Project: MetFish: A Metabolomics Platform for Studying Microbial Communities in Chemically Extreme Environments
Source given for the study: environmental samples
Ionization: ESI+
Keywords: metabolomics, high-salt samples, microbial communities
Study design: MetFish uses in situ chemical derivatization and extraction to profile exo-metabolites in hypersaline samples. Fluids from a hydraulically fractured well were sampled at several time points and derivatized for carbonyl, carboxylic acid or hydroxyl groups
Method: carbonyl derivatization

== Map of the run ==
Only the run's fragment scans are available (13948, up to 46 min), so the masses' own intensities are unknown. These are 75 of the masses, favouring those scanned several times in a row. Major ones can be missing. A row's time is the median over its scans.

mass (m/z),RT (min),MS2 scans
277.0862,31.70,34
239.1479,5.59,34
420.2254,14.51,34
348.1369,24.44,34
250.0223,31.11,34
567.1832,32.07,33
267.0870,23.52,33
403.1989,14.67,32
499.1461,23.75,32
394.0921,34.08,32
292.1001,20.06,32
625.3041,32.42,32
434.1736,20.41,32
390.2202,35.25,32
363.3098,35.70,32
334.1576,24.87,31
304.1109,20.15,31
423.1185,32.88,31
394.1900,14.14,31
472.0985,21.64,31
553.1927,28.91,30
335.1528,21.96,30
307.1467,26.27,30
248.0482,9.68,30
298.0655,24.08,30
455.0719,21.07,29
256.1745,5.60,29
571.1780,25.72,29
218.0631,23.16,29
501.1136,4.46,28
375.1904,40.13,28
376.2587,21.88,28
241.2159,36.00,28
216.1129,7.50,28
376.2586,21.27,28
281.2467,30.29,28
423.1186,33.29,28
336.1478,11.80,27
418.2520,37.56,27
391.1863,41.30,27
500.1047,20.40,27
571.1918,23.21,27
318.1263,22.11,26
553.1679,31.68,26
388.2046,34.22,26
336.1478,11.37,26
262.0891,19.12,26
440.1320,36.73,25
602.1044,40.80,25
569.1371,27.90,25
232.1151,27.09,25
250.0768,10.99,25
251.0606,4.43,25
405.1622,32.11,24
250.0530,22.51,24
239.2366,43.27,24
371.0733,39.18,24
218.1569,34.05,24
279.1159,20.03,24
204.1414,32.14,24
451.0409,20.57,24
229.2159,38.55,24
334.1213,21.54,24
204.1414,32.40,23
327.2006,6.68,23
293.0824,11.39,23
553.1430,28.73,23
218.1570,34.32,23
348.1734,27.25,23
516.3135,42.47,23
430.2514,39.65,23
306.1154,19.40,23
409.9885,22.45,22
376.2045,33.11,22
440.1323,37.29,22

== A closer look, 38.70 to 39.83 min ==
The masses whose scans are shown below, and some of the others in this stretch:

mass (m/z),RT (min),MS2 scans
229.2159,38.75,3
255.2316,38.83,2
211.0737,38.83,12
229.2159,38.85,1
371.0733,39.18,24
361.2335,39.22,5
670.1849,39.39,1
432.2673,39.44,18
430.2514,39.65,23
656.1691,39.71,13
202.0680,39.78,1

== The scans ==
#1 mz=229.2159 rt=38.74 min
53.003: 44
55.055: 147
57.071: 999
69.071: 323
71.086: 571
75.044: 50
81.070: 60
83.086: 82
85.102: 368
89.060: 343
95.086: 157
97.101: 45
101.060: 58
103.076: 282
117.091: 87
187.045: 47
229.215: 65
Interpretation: [M+H]+ of C14H28O2. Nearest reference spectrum Myristic acid, CCCCCCCCCCCCCC(=O)O; the fit is partial, so an isomer is as likely. Alternative with the same formula: FA 14:0.
Fragment ions:
- m/z 229.215 C14H29O2+ precursor
- m/z 103.076 C5H11O2+
- m/z 97.101 C7H13+
- m/z 95.086 C7H11+
- m/z 85.102 C6H13+
- m/z 83.086 C6H11+
- m/z 81.070 C6H9+
- m/z 71.086 C5H11+
- m/z 69.071 C5H9+
- m/z 57.071 C4H9+
- m/z 55.055 C4H7+

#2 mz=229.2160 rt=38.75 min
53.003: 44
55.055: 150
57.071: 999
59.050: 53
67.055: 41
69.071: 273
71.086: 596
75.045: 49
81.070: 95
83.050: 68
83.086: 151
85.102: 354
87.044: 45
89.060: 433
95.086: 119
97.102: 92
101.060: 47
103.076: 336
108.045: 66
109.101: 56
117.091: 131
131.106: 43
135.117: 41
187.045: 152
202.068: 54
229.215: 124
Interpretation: Level 3: C14H28O2 | [M+H]+ | Myristic acid or isomer | CCCCCCCCCCCCCC(=O)O Alternative with the same formula: FA 14:0.
Fragment ions:
- m/z 229.215 C14H29O2+ precursor
- m/z 103.076 C5H11O2+
- m/z 97.102 C7H13+
- m/z 95.086 C7H11+
- m/z 85.102 C6H13+
- m/z 83.086 C6H11+
- m/z 81.070 C6H9+
- m/z 71.086 C5H11+
- m/z 69.071 C5H9+
- m/z 59.050 C3H7O+
- m/z 57.071 C4H9+
- m/z 55.055 C4H7+

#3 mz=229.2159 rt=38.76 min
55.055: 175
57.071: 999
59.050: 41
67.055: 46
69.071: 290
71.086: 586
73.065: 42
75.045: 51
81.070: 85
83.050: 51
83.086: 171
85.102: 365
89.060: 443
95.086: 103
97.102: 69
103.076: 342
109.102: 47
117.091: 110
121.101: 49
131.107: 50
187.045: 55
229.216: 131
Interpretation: Level 3: C14H28O2 | [M+H]+ | Myristic acid or isomer | CCCCCCCCCCCCCC(=O)O Shorthand FA 14:0. The spectrum does not separate it from FA 14:0.
Fragment ions:
- m/z 229.216 C14H29O2+ precursor
- m/z 121.101 C9H13+
- m/z 103.076 C5H11O2+
- m/z 97.102 C7H13+
- m/z 95.086 C7H11+
- m/z 85.102 C6H13+
- m/z 83.086 C6H11+
- m/z 81.070 C6H9+
- m/z 73.065 C4H9O+
- m/z 71.086 C5H11+
- m/z 69.071 C5H9+
- m/z 59.050 C3H7O+
- m/z 57.071 C4H9+
- m/z 55.055 C4H7+

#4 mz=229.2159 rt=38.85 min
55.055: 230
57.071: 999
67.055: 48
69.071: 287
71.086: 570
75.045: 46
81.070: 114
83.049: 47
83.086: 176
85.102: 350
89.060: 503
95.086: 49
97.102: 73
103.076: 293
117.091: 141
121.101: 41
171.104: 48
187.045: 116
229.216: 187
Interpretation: C14H28O2, [M+H]+: Myristic acid or an isomer (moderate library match). CCCCCCCCCCCCCC(=O)O Ambiguous: FA 14:0 fits too.
Fragment ions:
- m/z 229.216 C14H29O2+ precursor
- m/z 121.101 C9H13+
- m/z 103.076 C5H11O2+
- m/z 97.102 C7H13+
- m/z 95.086 C7H11+
- m/z 85.102 C6H13+
- m/z 83.086 C6H11+
- m/z 81.070 C6H9+
- m/z 71.086 C5H11+
- m/z 69.071 C5H9+
- m/z 57.071 C4H9+
- m/z 55.055 C4H7+

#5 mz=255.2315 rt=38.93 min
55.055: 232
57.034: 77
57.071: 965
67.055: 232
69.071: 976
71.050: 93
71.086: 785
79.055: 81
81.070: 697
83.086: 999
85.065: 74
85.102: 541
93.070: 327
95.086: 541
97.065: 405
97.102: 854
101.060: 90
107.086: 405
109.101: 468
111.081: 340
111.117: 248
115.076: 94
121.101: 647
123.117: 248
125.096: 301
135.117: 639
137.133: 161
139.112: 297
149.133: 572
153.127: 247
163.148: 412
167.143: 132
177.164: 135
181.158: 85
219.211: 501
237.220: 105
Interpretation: The ion is C16H31O2+. Confidence 1.00.
Fragment ions:
- m/z 237.220 C16H29O+ (loss of H2O)
- m/z 219.211 C16H27+ (loss of 2 H2O)
- m/z 181.158 C12H21O+ (loss of C4H10O)
- m/z 177.164 C13H21+
- m/z 167.143 C11H19O+ (loss of C5H12O)
- m/z 153.127 C10H17O+
- m/z 139.112 C9H15O+
- m/z 137.133 C10H17+
- m/z 135.117 C10H15+
- m/z 125.096 C8H13O+
- m/z 123.117 C9H15+
- m/z 121.101 C9H13+
- m/z 115.076 C6H11O2+
- m/z 111.117 C8H15+
- m/z 111.081 C7H11O+
- m/z 109.101 C8H13+
- m/z 107.086 C8H11+
- m/z 101.060 C5H9O2+
- m/z 97.102 C7H13+
- m/z 97.065 C6H9O+
- m/z 95.086 C7H11+
- m/z 93.070 C7H9+
- m/z 85.102 C6H13+
- m/z 85.065 C5H9O+
- m/z 83.086 C6H11+
- m/z 81.070 C6H9+
- m/z 79.055 C6H7+
- m/z 71.086 C5H11+
- m/z 71.050 C4H7O+
- m/z 69.071 C5H9+
- m/z 67.055 C5H7+
- m/z 57.071 C4H9+
- m/z 57.034 C3H5O+
- m/z 55.055 C4H7+

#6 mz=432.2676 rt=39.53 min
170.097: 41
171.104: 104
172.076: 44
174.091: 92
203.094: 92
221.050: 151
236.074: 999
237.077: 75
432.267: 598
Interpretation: Likely formula C24H37N3O2S ([M+H]+, ion C24H38N3O2S+). Confidence 0.89.
Ranked candidates for C24H37N3O2S [M+H]+:
- CCCCCCCCCCCC=NNS(=O)(=O)c1cccc2c(N(C)C)cccc12 (in silico), p=19%
- not listed, p=81%
Fragment ions:
- m/z 432.267 C24H38N3O2S+ precursor
- m/z 172.076 C11H10NO+
- m/z 170.097 C12H12N+

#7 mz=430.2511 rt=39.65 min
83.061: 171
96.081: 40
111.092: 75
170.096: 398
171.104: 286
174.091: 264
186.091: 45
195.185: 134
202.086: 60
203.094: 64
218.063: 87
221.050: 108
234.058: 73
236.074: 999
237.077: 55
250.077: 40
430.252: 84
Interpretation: Ion formula probably C24H36N3O2S+. Confidence 0.65.
Fragment ions:
- m/z 430.252 C24H36N3O2S+ precursor
- m/z 218.063 C12H12NOS+
- m/z 202.086 C12H12NO2+
- m/z 195.185 C12H23N2+
- m/z 186.091 C12H12NO+
- m/z 170.096 C12H12N+
- m/z 111.092 C6H11N2+
- m/z 96.081 C6H10N+
- m/z 83.061 C4H7N2+

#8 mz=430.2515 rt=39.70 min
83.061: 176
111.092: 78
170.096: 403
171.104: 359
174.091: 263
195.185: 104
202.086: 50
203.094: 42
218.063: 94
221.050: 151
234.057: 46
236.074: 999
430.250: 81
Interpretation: Ion formula probably C24H36N3O2S+. Confidence 0.65.
Fragment ions:
- m/z 430.250 C24H36N3O2S+ precursor
- m/z 202.086 C12H12NO2+
- m/z 195.185 C12H23N2+
- m/z 170.096 C12H12N+
- m/z 111.092 C6H11N2+
- m/z 83.061 C4H7N2+

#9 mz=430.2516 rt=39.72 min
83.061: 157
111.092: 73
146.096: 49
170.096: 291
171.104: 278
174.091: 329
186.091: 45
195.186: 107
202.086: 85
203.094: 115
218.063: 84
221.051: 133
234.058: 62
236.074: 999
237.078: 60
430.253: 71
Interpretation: Ion formula probably C24H36N3O2S+. Confidence 0.65.
Fragment ions:
- m/z 430.253 C24H36N3O2S+ precursor
- m/z 202.086 C12H12NO2+
- m/z 195.186 C12H23N2+
- m/z 186.091 C12H12NO+
- m/z 170.096 C12H12N+
- m/z 146.096 C10H12N+
- m/z 111.092 C6H11N2+
- m/z 83.061 C4H7N2+

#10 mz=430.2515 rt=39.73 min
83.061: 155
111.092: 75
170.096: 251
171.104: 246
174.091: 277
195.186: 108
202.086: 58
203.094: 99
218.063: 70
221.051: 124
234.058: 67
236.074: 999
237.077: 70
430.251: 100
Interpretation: Ion formula probably C24H36N3O2S+. Confidence 0.65.
Fragment ions:
- m/z 430.251 C24H36N3O2S+ precursor
- m/z 218.063 C12H12NOS+
- m/z 202.086 C12H12NO2+
- m/z 195.186 C12H23N2+
- m/z 170.096 C12H12N+
- m/z 111.092 C6H11N2+
- m/z 83.061 C4H7N2+

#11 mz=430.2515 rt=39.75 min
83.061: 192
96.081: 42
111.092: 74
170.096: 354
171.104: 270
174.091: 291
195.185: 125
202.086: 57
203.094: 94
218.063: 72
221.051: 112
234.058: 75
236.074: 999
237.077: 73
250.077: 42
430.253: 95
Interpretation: Ion formula probably C24H36N3O2S+. Confidence 0.65.
Fragment ions:
- m/z 430.253 C24H36N3O2S+ precursor
- m/z 218.063 C12H12NOS+
- m/z 202.086 C12H12NO2+
- m/z 195.185 C12H23N2+
- m/z 170.096 C12H12N+
- m/z 111.092 C6H11N2+
- m/z 96.081 C6H10N+
- m/z 83.061 C4H7N2+

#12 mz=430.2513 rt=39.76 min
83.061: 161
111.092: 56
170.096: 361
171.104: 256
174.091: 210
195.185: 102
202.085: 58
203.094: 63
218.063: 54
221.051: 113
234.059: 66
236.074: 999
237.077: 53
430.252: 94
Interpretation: Ion formula probably C24H36N3O2S+. Confidence 0.65.
Fragment ions:
- m/z 430.252 C24H36N3O2S+ precursor
- m/z 234.059 C12H12NO2S+
- m/z 218.063 C12H12NOS+
- m/z 202.085 C12H12NO2+
- m/z 195.185 C12H23N2+
- m/z 170.096 C12H12N+
- m/z 111.092 C6H11N2+
- m/z 83.061 C4H7N2+

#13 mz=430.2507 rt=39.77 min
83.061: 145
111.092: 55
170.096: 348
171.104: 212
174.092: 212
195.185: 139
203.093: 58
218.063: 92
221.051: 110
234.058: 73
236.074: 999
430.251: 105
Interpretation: Ion formula probably C24H36N3O2S+. Confidence 0.65.
Fragment ions:
- m/z 430.251 C24H36N3O2S+ precursor
- m/z 195.185 C12H23N2+
- m/z 170.096 C12H12N+
- m/z 111.092 C6H11N2+
- m/z 83.061 C4H7N2+

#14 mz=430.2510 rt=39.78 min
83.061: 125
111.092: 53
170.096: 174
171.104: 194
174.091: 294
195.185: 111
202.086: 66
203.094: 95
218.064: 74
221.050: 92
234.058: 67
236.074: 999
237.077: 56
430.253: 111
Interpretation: Ion formula probably C24H36N3O2S+. Confidence 0.65.
Fragment ions:
- m/z 430.253 C24H36N3O2S+ precursor
- m/z 218.064 C12H12NOS+
- m/z 202.086 C12H12NO2+
- m/z 195.185 C12H23N2+
- m/z 170.096 C12H12N+
- m/z 111.092 C6H11N2+
- m/z 83.061 C4H7N2+

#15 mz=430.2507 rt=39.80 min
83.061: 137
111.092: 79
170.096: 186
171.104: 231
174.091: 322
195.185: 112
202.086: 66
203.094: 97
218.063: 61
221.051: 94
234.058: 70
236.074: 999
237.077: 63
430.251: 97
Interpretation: Ion formula probably C24H36N3O2S+. Confidence 0.65.
Fragment ions:
- m/z 430.251 C24H36N3O2S+ precursor
- m/z 202.086 C12H12NO2+
- m/z 195.185 C12H23N2+
- m/z 170.096 C12H12N+
- m/z 111.092 C6H11N2+
- m/z 83.061 C4H7N2+

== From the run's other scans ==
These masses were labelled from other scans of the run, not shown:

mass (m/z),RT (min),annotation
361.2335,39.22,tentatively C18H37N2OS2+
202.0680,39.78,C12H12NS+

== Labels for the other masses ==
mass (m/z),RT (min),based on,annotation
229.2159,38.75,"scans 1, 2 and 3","tentatively Myristic acid or an isomer, C14H28O2 [M+H]+"
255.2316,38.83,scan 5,C16H31O2+
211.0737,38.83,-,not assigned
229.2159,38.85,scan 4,"tentatively Myristic acid or an isomer, C14H28O2 [M+H]+"
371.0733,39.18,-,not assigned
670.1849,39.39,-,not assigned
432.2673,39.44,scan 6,probably C24H37N3O2S [M+H]+
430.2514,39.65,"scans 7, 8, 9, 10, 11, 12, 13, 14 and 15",tentatively C24H36N3O2S+
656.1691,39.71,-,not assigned